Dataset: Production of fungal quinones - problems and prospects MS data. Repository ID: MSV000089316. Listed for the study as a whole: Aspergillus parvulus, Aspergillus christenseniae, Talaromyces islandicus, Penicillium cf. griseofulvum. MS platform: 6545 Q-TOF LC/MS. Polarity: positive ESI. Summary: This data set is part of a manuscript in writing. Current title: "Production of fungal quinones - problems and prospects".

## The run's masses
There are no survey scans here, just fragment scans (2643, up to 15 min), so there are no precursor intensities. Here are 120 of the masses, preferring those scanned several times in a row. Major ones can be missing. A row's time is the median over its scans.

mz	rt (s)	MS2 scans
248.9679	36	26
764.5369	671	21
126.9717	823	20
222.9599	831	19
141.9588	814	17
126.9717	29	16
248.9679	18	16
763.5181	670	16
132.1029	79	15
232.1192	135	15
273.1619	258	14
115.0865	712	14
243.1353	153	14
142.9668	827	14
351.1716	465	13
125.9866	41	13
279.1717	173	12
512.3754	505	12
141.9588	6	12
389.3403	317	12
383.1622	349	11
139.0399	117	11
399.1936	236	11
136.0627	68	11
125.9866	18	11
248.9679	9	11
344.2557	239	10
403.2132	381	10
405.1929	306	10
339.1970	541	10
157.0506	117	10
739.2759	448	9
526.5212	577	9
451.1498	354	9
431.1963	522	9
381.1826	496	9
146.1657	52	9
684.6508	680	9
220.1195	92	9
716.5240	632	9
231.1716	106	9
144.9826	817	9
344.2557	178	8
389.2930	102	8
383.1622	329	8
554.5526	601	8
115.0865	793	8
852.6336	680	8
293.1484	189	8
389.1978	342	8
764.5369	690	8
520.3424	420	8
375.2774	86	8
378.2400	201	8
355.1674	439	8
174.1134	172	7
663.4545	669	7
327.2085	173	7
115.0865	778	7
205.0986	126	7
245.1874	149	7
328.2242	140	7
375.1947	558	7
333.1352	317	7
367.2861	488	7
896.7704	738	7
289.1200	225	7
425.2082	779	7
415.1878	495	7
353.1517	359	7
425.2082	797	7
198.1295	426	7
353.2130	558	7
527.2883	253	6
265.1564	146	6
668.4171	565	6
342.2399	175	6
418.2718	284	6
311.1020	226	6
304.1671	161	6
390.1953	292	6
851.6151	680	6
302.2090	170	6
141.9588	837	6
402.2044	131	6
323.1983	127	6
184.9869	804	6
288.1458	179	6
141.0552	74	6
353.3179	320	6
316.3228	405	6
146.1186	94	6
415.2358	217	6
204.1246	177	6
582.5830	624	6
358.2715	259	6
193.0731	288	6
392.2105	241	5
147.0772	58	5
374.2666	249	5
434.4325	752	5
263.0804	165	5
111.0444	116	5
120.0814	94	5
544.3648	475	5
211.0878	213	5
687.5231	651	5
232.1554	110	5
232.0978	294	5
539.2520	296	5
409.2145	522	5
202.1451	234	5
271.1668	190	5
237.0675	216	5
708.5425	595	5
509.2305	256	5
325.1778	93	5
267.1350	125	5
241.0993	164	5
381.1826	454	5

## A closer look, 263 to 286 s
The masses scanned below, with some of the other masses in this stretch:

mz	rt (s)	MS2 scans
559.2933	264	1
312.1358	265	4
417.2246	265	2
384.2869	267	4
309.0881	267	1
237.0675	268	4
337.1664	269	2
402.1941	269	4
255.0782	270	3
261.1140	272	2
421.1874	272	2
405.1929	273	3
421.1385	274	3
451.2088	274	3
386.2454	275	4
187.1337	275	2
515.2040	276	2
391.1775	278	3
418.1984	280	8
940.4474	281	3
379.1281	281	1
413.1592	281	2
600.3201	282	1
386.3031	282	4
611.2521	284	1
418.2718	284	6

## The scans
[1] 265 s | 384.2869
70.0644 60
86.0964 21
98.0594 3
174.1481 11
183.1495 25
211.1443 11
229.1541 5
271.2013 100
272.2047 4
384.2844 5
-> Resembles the [M+H]+ spectrum of diprotin A (CCC(C)C(N)C(=O)N1CCCC1C(=O)NC(C(=O)O)C(C)CC, m/z 342.2387); the precursor differs by +C3H6. Ion C20H38N3O4+, neutral C20H37N3O4.
Assigned peaks: 384.2844: precursor; 271.2013: C14H27N2O3+; 229.1541: C11H21N2O3+; 211.1443: C11H19N2O2+; 183.1495: C10H19N2O+; 174.1481: C9H20NO2+; 98.0594: C5H8NO+; 86.0964: C5H12N+; 70.0644: C4H8N+

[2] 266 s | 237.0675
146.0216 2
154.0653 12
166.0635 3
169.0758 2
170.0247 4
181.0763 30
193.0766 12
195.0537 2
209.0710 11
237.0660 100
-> Composition C14H9N2O2+; not identified further.
Assigned peaks: 237.0660: precursor; 209.0710: C13H9N2O+ loss of CO; 195.0537: C12H7N2O+ loss of C2H2O; 193.0766: C13H9N2+ loss of CO2; 181.0763: C12H9N2+ loss of C2O2; 166.0635: C12H8N+ loss of C2HNO2; 154.0653: C11H8N+ loss of C3HNO2

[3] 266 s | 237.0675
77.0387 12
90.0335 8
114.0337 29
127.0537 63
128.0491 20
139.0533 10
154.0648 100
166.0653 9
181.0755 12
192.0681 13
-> Likely formula C14H8N2O2 ([M+H]+, ion C14H9N2O2+).
Assigned peaks: 192.0681: C13H8N2+•; 181.0755: C12H9N2+ loss of C2O2; 166.0653: C12H8N+ loss of C2HNO2; 154.0648: C11H8N+ loss of C3HNO2; 139.0533: C11H7+ loss of C3H2N2O2; 128.0491: C9H6N+; 127.0537: C10H7+; 90.0335: C6H4N+; 77.0387: C6H5+
Candidates for C14H8N2O2 [M+H]+, with the chance of each: indazolo[2,3-a][3,1]benzoxazin-5-one, O=c1oc2c3ccccc3nn2c2ccccc12 0.19; Quinolactacide, O=C1c2c([nH]c3ccccc3c2=O)-c2cccn21 0.15; none of these 0.66

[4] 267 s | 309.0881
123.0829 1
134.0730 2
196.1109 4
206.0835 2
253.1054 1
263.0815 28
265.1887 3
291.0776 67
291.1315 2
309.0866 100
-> Tentatively Flazin, O=C(O)c1cc2c([nH]c3ccccc32)c(-c2ccc(CO)o2)n1 (C17H12N2O4, [M+H]+).
Assigned peaks: 309.0866: precursor; 291.0776: C17H11N2O3+ loss of H2O; 263.0815: C16H11N2O2+ loss of CH2O2
Candidates for C17H12N2O4 [M+H]+, with the chance of each: Flazin, O=C(O)c1cc2c([nH]c3ccccc32)c(-c2ccc(CO)o2)n1 0.67; Chaetominedione, O=c1[nH]c(=O)c(-c2ccc(CO)o2)c2[nH]c3ccccc3cc1-2 0.06; O=C(O)c1ccc2c(=O)n3c(c(O)c2n1)-c1ccccc1CC3 0.03; O=C1c2ncccc2-c2[nH]c(=O)c3cc(CO)c(CO)cc3c21 0.03; none of these 0.21

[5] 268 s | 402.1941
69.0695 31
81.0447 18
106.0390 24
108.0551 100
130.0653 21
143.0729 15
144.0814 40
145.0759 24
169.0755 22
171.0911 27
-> Best ion formula, uncertain: C23H24N5O2+.
Assigned peaks: 171.0911: C11H11N2+; 169.0755: C11H9N2+; 145.0759: C9H9N2+; 144.0814: C10H10N+; 143.0729: C10H9N+•; 130.0653: C9H8N+; 108.0551: C5H6N3+; 106.0390: C5H4N3+; 81.0447: C4H5N2+; 69.0695: C5H9+

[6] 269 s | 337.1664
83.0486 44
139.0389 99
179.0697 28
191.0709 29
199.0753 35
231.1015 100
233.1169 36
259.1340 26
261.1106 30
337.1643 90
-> Best ion formula, uncertain: C18H25O6+.
Assigned peaks: 337.1643: precursor; 261.1106: C15H17O4+ loss of C3H8O2; 259.1340: C16H19O3+ loss of C2H6O3; 233.1169: C14H17O3+; 231.1015: C14H15O3+; 191.0709: C11H11O3+; 179.0697: C10H11O3+; 139.0389: C7H7O3+; 83.0486: C5H7O+

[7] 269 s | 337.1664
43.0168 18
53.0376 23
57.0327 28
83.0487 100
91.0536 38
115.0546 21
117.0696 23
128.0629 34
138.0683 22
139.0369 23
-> Best ion formula, uncertain: C18H25O6+.
Assigned peaks: 138.0683: C8H10O2+•; 117.0696: C9H9+; 115.0546: C9H7+; 91.0536: C7H7+; 83.0487: C5H7O+; 57.0327: C3H5O+; 53.0376: C4H5+; 43.0168: C2H3O+

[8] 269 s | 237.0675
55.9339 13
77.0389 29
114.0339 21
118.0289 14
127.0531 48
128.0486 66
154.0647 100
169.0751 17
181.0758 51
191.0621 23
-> Composition C14H9N2O2+; not identified further.
Assigned peaks: 181.0758: C12H9N2+ loss of C2O2; 154.0647: C11H8N+ loss of C3HNO2; 128.0486: C9H6N+; 127.0531: C10H7+; 118.0289: C7H4NO+; 77.0389: C6H5+

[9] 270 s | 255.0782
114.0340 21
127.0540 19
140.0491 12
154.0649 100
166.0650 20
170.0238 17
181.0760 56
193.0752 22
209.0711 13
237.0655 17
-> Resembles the [M+H]+ spectrum of methyl 1-oxo-4-(1H-pyrrol-2-yl)-2H-isoquinoline-3-carboxylate (COC(=O)c1[nH]c(=O)c2ccccc2c1-c1ccc[nH]1, m/z 269.0921); the precursor differs by -CH2. That gives C14H10N2O3 ([M+H]+). Reads as one CH2 fewer (demethylated form or lower homolog).
Assigned peaks: 237.0655: C14H9N2O2+ loss of H2O; 209.0711: C13H9N2O+ loss of CH2O2; 193.0752: C13H9N2+ loss of CH2O3; 181.0760: C12H9N2+ loss of C2H2O3; 166.0650: C12H8N+ loss of C2H3NO3; 154.0649: C11H8N+; 140.0491: C10H6N+; 127.0540: C10H7+

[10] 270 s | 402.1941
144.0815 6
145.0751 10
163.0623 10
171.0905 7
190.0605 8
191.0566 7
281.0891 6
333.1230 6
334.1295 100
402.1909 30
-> Likely formula C23H23N5O2 ([M+H]+, ion C23H24N5O2+).
Assigned peaks: 402.1909: precursor; 334.1295: C18H16N5O2+ loss of C5H8; 191.0566: C8H7N4O2+; 190.0605: C9H8N3O2+; 171.0905: C11H11N2+; 163.0623: C9H9NO2+•; 145.0751: C9H9N2+; 144.0815: C10H10N+
Candidates for C23H23N5O2 [M+H]+, with the chance of each: C=CC(C)(C)n1cnc(C=C2NC(=O)C3Cc4c([nH]c5ccccc45)CN3C2=O)c1 (in silico) 0.06; C=CC(C)(C)C12C=c3c(O)nc(=Cc4cnc[nH]4)c(=O)n3C1N(C)c1ccccc12 (in silico) 0.05; none of these 0.89

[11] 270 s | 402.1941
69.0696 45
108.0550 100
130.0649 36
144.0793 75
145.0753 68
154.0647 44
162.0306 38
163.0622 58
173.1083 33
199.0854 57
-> Likely formula C23H23N5O2 ([M+H]+, ion C23H24N5O2+). A better scan would help confirm this.
Assigned peaks: 199.0854: C12H11N2O+; 163.0622: C9H9NO2+•; 154.0647: C11H8N+; 145.0753: C9H9N2+; 144.0793: C10H10N+; 130.0649: C9H8N+; 108.0550: C5H6N3+; 69.0696: C5H9+

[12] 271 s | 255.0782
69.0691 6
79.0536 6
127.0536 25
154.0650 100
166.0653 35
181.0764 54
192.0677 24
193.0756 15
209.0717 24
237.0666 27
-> Likely formula C14H10N2O3 ([M+H]+, ion C14H11N2O3+).
Assigned peaks: 237.0666: C14H9N2O2+ loss of H2O; 209.0717: C13H9N2O+ loss of CH2O2; 193.0756: C13H9N2+ loss of CH2O3; 192.0677: C13H8N2+•; 181.0764: C12H9N2+ loss of C2H2O3; 166.0653: C12H8N+ loss of C2H3NO3; 154.0650: C11H8N+; 127.0536: C10H7+; 79.0536: C6H7+
Candidates for C14H10N2O3 [M+H]+, with the chance of each: 4-oxo-7-pyrrol-1-yl-1H-quinoline-3-carboxylic acid, O=C(O)c1c[nH]c2cc(-n3cccc3)ccc2c1=O 0.15; 4-oxo-2-(1H-pyrrol-2-yl)-3H-quinoline-3-carboxylic acid, O=C(O)C1C(=O)c2ccccc2N=C1c1ccc[nH]1 0.13; 1-oxo-4-(1H-pyrrol-2-yl)-2H-isoquinoline-3-carboxylic acid, O=C(O)c1[nH]c(=O)c2ccccc2c1-c1ccc[nH]1 0.05; 2-oxo-7-pyrrol-1-yl-1H-quinoline-3-carboxylic acid, O=C(O)c1cc2ccc(-n3cccc3)cc2[nH]c1=O 0.04; O=C1Nc2ccccc2C1=Cc1cc(C(=O)O)c[nH]1 0.03; none of these 0.60

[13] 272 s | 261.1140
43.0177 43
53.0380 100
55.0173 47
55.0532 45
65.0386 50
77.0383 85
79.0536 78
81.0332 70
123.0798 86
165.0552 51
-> Composition C15H17O4+; not identified further. May be an in-source fragment.
Assigned peaks: 165.0552: C9H9O3+ loss of C6H8O; 123.0798: C8H11O+; 81.0332: C5H5O+; 79.0536: C6H7+; 77.0383: C6H5+; 65.0386: C5H5+; 55.0532: C4H7+; 55.0173: C3H3O+; 53.0380: C4H5+; 43.0177: C2H3O+

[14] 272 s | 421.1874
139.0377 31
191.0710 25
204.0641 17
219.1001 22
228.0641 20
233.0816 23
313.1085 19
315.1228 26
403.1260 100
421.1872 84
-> Best ion formula, uncertain: C22H29O8+. A better scan would help confirm this.

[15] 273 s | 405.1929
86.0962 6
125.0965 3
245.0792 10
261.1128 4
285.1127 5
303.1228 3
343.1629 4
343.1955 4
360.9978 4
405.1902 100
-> Low-mass fragments fit 125.0965 C8H13O+, 86.0962 C5H12N+. Formula: undetermined. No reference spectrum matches.

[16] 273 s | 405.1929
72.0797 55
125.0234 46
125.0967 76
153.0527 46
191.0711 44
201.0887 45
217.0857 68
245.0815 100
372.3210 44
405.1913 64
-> Likely formula C22H28O7 ([M+H]+, ion C22H29O7+).
Assigned peaks: 405.1913: precursor; 245.0815: C14H13O4+; 217.0857: C13H13O3+; 191.0711: C11H11O3+; 125.0967: C8H13O+; 125.0234: C6H5O3+
Candidates for C22H28O7 [M+H]+, with the chance of each: Varioxiranol L, CCC1OC2OC(C=CC=CC=Cc3cc(OC)cc(=O)o3)C(O)C2(C)C1(C)O 0.31; CCC1OC2OC(C=CC=CC=Cc3oc(=O)cc(O)c3C)C(O)C2(C)C1(C)O (in silico) 0.12; none of these 0.57

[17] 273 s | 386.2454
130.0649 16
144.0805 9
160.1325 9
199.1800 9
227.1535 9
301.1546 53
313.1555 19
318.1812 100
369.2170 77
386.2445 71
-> Likely formula C22H31N3O3 ([M+H]+, ion C22H32N3O3+). Likely class: Carboxylic acids and derivatives.
Assigned peaks: 386.2445: precursor; 369.2170: C22H29N2O3+ loss of NH3; 318.1812: C17H24N3O3+ loss of C5H8; 313.1555: C18H21N2O3+ loss of C4H11N; 301.1546: C17H21N2O3+ loss of C5H11N; 227.1535: C15H19N2+; 199.1800: C11H23N2O+; 160.1325: C8H18NO2+; 144.0805: C10H10N+; 130.0649: C9H8N+

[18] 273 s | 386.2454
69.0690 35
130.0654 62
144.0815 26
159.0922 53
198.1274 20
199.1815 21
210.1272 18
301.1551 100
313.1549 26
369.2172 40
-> Likely formula C22H31N3O3 ([M+H]+, ion C22H32N3O3+). Likely class: Carboxylic acids and derivatives.
Assigned peaks: 369.2172: C22H29N2O3+ loss of NH3; 313.1549: C18H21N2O3+ loss of C4H11N; 301.1551: C17H21N2O3+ loss of C5H11N; 210.1272: C15H16N+; 198.1274: C14H16N+; 159.0922: C10H11N2+; 130.0654: C9H8N+; 69.0690: C5H9+

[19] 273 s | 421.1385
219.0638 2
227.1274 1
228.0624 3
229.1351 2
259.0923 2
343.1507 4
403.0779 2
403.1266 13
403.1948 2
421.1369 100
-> Candidate ion formulas, none certain: C21H20F3N2O4+, score 0.11. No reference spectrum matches.

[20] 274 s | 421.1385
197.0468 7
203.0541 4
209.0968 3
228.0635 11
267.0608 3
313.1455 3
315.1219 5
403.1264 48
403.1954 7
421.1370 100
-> Mass differences fit H2O to 403.1264. Candidate ion formulas, none certain: C16H26N2O9P+, score 0.44; C18H26KN2O7+, score 0.11. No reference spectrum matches.

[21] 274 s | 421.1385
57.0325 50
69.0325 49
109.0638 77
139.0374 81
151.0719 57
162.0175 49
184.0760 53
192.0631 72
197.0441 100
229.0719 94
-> Low-mass fragments fit 57.0325 C3H5O+. Formula: undetermined. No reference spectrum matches.

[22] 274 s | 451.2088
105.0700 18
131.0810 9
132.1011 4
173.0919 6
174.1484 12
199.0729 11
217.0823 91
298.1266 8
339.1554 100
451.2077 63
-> Low-mass fragments fit 105.0700 C8H9+. Candidate ion formulas, none certain: C22H31N2O8+, score 0.11. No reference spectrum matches.

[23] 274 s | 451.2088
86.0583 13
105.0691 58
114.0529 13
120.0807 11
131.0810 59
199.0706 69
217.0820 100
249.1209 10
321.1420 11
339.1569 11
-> Low-mass fragments fit 120.0807 C8H10N+, 105.0691 C8H9+. Formula: undetermined. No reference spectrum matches.

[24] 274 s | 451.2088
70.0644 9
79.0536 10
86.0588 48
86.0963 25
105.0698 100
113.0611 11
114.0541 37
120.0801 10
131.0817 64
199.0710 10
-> Low-mass fragments fit 120.0801 C8H10N+, 114.0541 C5H8NO2+, 105.0698 C8H9+, 86.0963 C5H12N+, 86.0588 C4H8NO+, 79.0536 C6H7+, 70.0644 C4H8N+. Formula: undetermined. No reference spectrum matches.

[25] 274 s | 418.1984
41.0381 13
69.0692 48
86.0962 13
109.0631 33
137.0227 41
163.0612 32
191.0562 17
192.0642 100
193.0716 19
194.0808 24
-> Best ion formula, uncertain: C21H28N3O6+.
Assigned peaks: 194.0808: C10H12NO3+; 193.0716: C10H11NO3+•; 192.0642: C10H10NO3+; 191.0562: C10H9NO3+•; 163.0612: C9H9NO2+•; 137.0227: C7H5O3+; 109.0631: C5H7N3+•; 86.0962: C5H12N+; 69.0692: C5H9+; 41.0381: C3H5+
Candidates for C21H27N3O6 [M+H]+, with the chance of each: O=C(NCCCCNCCCNC(=O)c1cccc(O)c1O)c1cccc(O)c1O 0.21; mygalin, O=C(NCCCCNCCCNC(=O)c1cc(O)ccc1O)c1cc(O)ccc1O 0.17; none of these 0.62

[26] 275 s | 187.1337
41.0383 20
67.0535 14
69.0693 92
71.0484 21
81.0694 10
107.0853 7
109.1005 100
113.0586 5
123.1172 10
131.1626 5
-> Composition C10H19O3+; not identified further.
Assigned peaks: 123.1172: C9H15+ loss of CH2O2 + H2O; 113.0586: C6H9O2+ loss of C4H10O; 109.1005: C8H13+ loss of C2H6O3; 107.0853: C8H11+; 81.0694: C6H9+; 71.0484: C4H7O+; 69.0693: C5H9+; 67.0535: C5H7+; 41.0383: C3H5+

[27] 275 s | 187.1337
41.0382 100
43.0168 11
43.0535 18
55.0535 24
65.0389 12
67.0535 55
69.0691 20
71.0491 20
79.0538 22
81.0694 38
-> Likely formula C10H18O3 ([M+H]+, ion C10H19O3+).
Assigned peaks: 81.0694: C6H9+; 79.0538: C6H7+; 71.0491: C4H7O+; 69.0691: C5H9+; 67.0535: C5H7+; 65.0389: C5H5+; 55.0535: C4H7+; 43.0535: C3H7+; 43.0168: C2H3O+; 41.0382: C3H5+

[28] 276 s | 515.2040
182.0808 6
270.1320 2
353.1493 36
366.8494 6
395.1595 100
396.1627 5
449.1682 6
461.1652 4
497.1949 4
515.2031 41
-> Mass differences fit C6H10O5 to 353.1493. Candidate ion formulas, none certain: C26H31N2O9+, score 0.30; C24H32N2NaO9+, score 0.19. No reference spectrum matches.

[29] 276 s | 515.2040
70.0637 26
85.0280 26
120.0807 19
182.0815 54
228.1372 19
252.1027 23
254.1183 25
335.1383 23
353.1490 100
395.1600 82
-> Mass differences fit C6H10O5 to 353.1490, C6H12O6 to 335.1383. Low-mass fragments fit 120.0807 C8H10N+, 85.0280 C4H5O2+. Formula: undetermined. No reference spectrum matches.

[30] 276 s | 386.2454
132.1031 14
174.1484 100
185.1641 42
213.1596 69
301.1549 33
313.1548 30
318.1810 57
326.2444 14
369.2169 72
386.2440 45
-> Likely formula C22H31N3O3 ([M+H]+, ion C22H32N3O3+).
Assigned peaks: 386.2440: precursor; 369.2169: C22H29N2O3+ loss of NH3; 318.1810: C17H24N3O3+ loss of C5H8; 313.1548: C18H21N2O3+ loss of C4H11N; 301.1549: C17H21N2O3+ loss of C5H11N; 213.1596: C11H21N2O2+; 185.1641: C10H21N2O+; 174.1484: C9H20NO2+

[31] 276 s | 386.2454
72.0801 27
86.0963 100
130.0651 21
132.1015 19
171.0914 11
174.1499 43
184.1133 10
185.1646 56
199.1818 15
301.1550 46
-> Best ion formula, uncertain: C22H32N3O3+.
Assigned peaks: 301.1550: C17H21N2O3+ loss of C5H11N; 185.1646: C10H21N2O+; 171.0914: C11H11N2+; 132.1015: C6H14NO2+; 130.0651: C9H8N+; 86.0963: C5H12N+; 72.0801: C4H10N+
Candidates for C22H31N3O3 [M+H]+, with the chance of each: COc1cc(NC(=O)C(NC(=O)C(N)CC(C)C)C(C)C)cc2ccccc12 0.39; none of these 0.61

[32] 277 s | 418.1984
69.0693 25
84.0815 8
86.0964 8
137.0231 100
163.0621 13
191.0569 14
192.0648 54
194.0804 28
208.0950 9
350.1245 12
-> Best ion formula, uncertain: C21H28N3O6+.
Assigned peaks: 350.1245: C20H18N2O4+•; 208.0950: C11H14NO3+; 194.0804: C10H12NO3+; 192.0648: C10H10NO3+; 191.0569: C10H9NO3+•; 163.0621: C9H9NO2+•; 137.0231: C7H5O3+; 86.0964: C5H12N+; 84.0815: C5H10N+; 69.0693: C5H9+
Candidates for C21H27N3O6 [M+H]+, with the chance of each: O=C(NCCCCNCCCNC(=O)c1cccc(O)c1O)c1cccc(O)c1O 0.21; mygalin, O=C(NCCCCNCCCNC(=O)c1cc(O)ccc1O)c1cc(O)ccc1O 0.17; none of these 0.62

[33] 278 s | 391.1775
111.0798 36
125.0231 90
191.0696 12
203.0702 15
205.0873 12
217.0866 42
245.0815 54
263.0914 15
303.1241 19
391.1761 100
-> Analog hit: Asteltoxin C | COc1cc(=O)oc(C=CC=CC=CC2OC3OC(C)C(C)(O)C3(C)C2O)c1C | [M+H]+ | delta -14.0157 | -CH2. Ion C21H27O7+, neutral C21H26O7. Likely change: one CH2 fewer (demethylated form or lower homolog). The scaffold is a hypothesis.
Assigned peaks: 391.1761: precursor; 263.0914: C14H15O5+; 245.0815: C14H13O4+; 217.0866: C13H13O3+; 203.0702: C12H11O3+; 191.0696: C11H11O3+; 125.0231: C6H5O3+; 111.0798: C7H11O+

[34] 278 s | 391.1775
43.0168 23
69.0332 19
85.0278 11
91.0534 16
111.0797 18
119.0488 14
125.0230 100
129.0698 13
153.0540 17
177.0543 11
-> Likely formula C21H26O7 ([M+H]+, ion C21H27O7+).
Assigned peaks: 177.0543: C10H9O3+; 153.0540: C8H9O3+; 129.0698: C10H9+; 125.0230: C6H5O3+; 119.0488: C8H7O+; 111.0797: C7H11O+; 91.0534: C7H7+; 85.0278: C4H5O2+; 69.0332: C4H5O+; 43.0168: C2H3O+
Candidates for C21H26O7 [M+H]+, with the chance of each: COc1cc(C=CC=CC=CC2OC3OC(C)C(C)(O)C3(C)C2O)oc(=O)c1 (in silico) 0.09; Cc1c(O)cc(=O)oc1C=CC=CC=CC1OC2OC(C)C(C)(O)C2(C)C1O (in silico) 0.04; none of these 0.87

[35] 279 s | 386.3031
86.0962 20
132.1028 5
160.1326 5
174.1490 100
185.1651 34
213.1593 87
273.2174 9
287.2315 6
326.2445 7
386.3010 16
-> Likely formula C20H39N3O4 ([M+H]+, ion C20H40N3O4+). Likely class: Polypeptides.
Assigned peaks: 386.3010: precursor; 287.2315: C15H31N2O3+ loss of C5H9NO; 273.2174: C14H29N2O3+; 213.1593: C11H21N2O2+; 185.1651: C10H21N2O+; 174.1490: C9H20NO2+; 160.1326: C8H18NO2+; 86.0962: C5H12N+

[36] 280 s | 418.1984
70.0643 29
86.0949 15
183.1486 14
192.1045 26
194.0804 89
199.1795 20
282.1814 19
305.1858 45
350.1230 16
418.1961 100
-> Best ion formula, uncertain: C21H28N3O6+.
Assigned peaks: 418.1961: precursor; 350.1230: C20H18N2O4+•; 305.1858: C17H25N2O3+; 282.1814: C14H24N3O3+; 199.1795: C11H23N2O+; 194.0804: C10H12NO3+; 183.1486: C10H19N2O+; 70.0643: C4H8N+
Candidates for C21H27N3O6 [M+H]+, with the chance of each: O=C(NCCCCNCCCNC(=O)c1cccc(O)c1O)c1cccc(O)c1O 0.32; mygalin, O=C(NCCCCNCCCNC(=O)c1cc(O)ccc1O)c1cc(O)ccc1O 0.05; CN(CCCNC(=O)c1cccc(O)c1O)CCCNC(=O)c1cccc(O)c1O (in silico) 0.03; none of these 0.60

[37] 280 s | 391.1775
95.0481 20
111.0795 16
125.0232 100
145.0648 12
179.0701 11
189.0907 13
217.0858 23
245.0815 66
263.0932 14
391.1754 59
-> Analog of Asteltoxin C (COc1cc(=O)oc(C=CC=CC=CC2OC3OC(C)C(C)(O)C3(C)C2O)c1C); mass difference -14.0157, -CH2. Formula C21H26O7, [M+H]+. Reads as one CH2 fewer (demethylated form or lower homolog). The formula is firmer than the structure.
Assigned peaks: 391.1754: precursor; 245.0815: C14H13O4+; 217.0858: C13H13O3+; 189.0907: C12H13O2+; 179.0701: C10H11O3+; 145.0648: C10H9O+; 125.0232: C6H5O3+; 111.0795: C7H11O+; 95.0481: C6H7O+

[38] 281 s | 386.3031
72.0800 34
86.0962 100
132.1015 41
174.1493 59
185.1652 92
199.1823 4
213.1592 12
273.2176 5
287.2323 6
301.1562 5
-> Likely formula C20H39N3O4 ([M+H]+, ion C20H40N3O4+).
Assigned peaks: 287.2323: C15H31N2O3+ loss of C5H9NO; 273.2176: C14H29N2O3+; 213.1592: C11H21N2O2+; 185.1652: C10H21N2O+; 174.1493: C9H20NO2+; 132.1015: C6H14NO2+; 86.0962: C5H12N+; 72.0800: C4H10N+

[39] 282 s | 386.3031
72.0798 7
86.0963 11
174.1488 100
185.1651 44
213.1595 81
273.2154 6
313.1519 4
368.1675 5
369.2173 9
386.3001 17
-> Likely formula C20H39N3O4 ([M+H]+, ion C20H40N3O4+). Likely class: Polypeptides.
Assigned peaks: 386.3001: precursor; 273.2154: C14H29N2O3+; 213.1595: C11H21N2O2+; 185.1651: C10H21N2O+; 174.1488: C9H20NO2+; 86.0963: C5H12N+; 72.0798: C4H10N+

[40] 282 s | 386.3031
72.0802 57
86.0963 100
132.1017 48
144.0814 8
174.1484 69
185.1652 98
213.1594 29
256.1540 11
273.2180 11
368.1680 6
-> Likely formula C20H39N3O4 ([M+H]+, ion C20H40N3O4+).
Assigned peaks: 273.2180: C14H29N2O3+; 256.1540: C13H22NO4+; 213.1594: C11H21N2O2+; 185.1652: C10H21N2O+; 174.1484: C9H20NO2+; 144.0814: C10H10N+; 132.1017: C6H14NO2+; 86.0963: C5H12N+; 72.0802: C4H10N+

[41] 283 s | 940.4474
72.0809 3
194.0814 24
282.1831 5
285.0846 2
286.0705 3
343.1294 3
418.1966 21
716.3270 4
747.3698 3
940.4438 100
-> Low-mass fragments fit 72.0809 C4H10N+. Formula: undetermined. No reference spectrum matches.

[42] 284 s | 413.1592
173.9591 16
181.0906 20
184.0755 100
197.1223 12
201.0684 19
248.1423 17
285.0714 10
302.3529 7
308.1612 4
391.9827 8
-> Appears at about the same time as scan 33, and together they fit one molecule, C21H26O7, as [M+H]+ there and [M+Na]+ here. Going by this scan only: Candidate ion formulas, none certain: C19H29N2O4S2+, score 0.12. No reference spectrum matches.

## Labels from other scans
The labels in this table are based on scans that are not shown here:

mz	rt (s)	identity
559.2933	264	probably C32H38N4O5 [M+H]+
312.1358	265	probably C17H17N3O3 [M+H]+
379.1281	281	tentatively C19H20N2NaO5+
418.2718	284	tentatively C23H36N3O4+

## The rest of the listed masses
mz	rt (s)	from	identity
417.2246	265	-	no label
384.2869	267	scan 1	probably C20H37N3O4 [M+H]+
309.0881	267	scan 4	tentatively Flazin, C17H12N2O4 [M+H]+
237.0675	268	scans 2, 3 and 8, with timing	probably [M+H-H2O]+ of the molecule that gives 255.0782 (C14H10N2O3)
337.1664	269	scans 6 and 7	tentatively C18H25O6+
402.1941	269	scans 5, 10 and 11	probably C23H23N5O2 [M+H]+
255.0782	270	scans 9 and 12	probably C14H10N2O3 [M+H]+
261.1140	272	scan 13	C15H17O4+
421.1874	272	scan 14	tentatively C22H29O8+
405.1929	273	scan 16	probably C22H28O7 [M+H]+
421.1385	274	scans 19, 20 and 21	no label
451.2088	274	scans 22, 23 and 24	no label
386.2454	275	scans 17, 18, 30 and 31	probably C22H31N3O3 [M+H]+
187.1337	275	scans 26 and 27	probably C10H18O3 [M+H]+
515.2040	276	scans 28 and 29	no label
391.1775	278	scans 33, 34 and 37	probably C21H26O7 [M+H]+
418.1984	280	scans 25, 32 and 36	tentatively C21H28N3O6+
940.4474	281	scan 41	no label
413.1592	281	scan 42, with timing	probably [M+Na]+ of the molecule that gives 391.1775 (C21H26O7)
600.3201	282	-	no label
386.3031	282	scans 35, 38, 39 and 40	probably C20H39N3O4 [M+H]+
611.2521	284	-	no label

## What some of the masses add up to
- At 270 s, 2 masses probably come from one molecule, C14H10N2O3: 255.0782 [M+H]+ and 237.0675 [M+H-H2O]+.
- At 278 s, 2 masses probably come from one molecule, C21H26O7: 391.1775 [M+H]+ and 413.1592 [M+Na]+.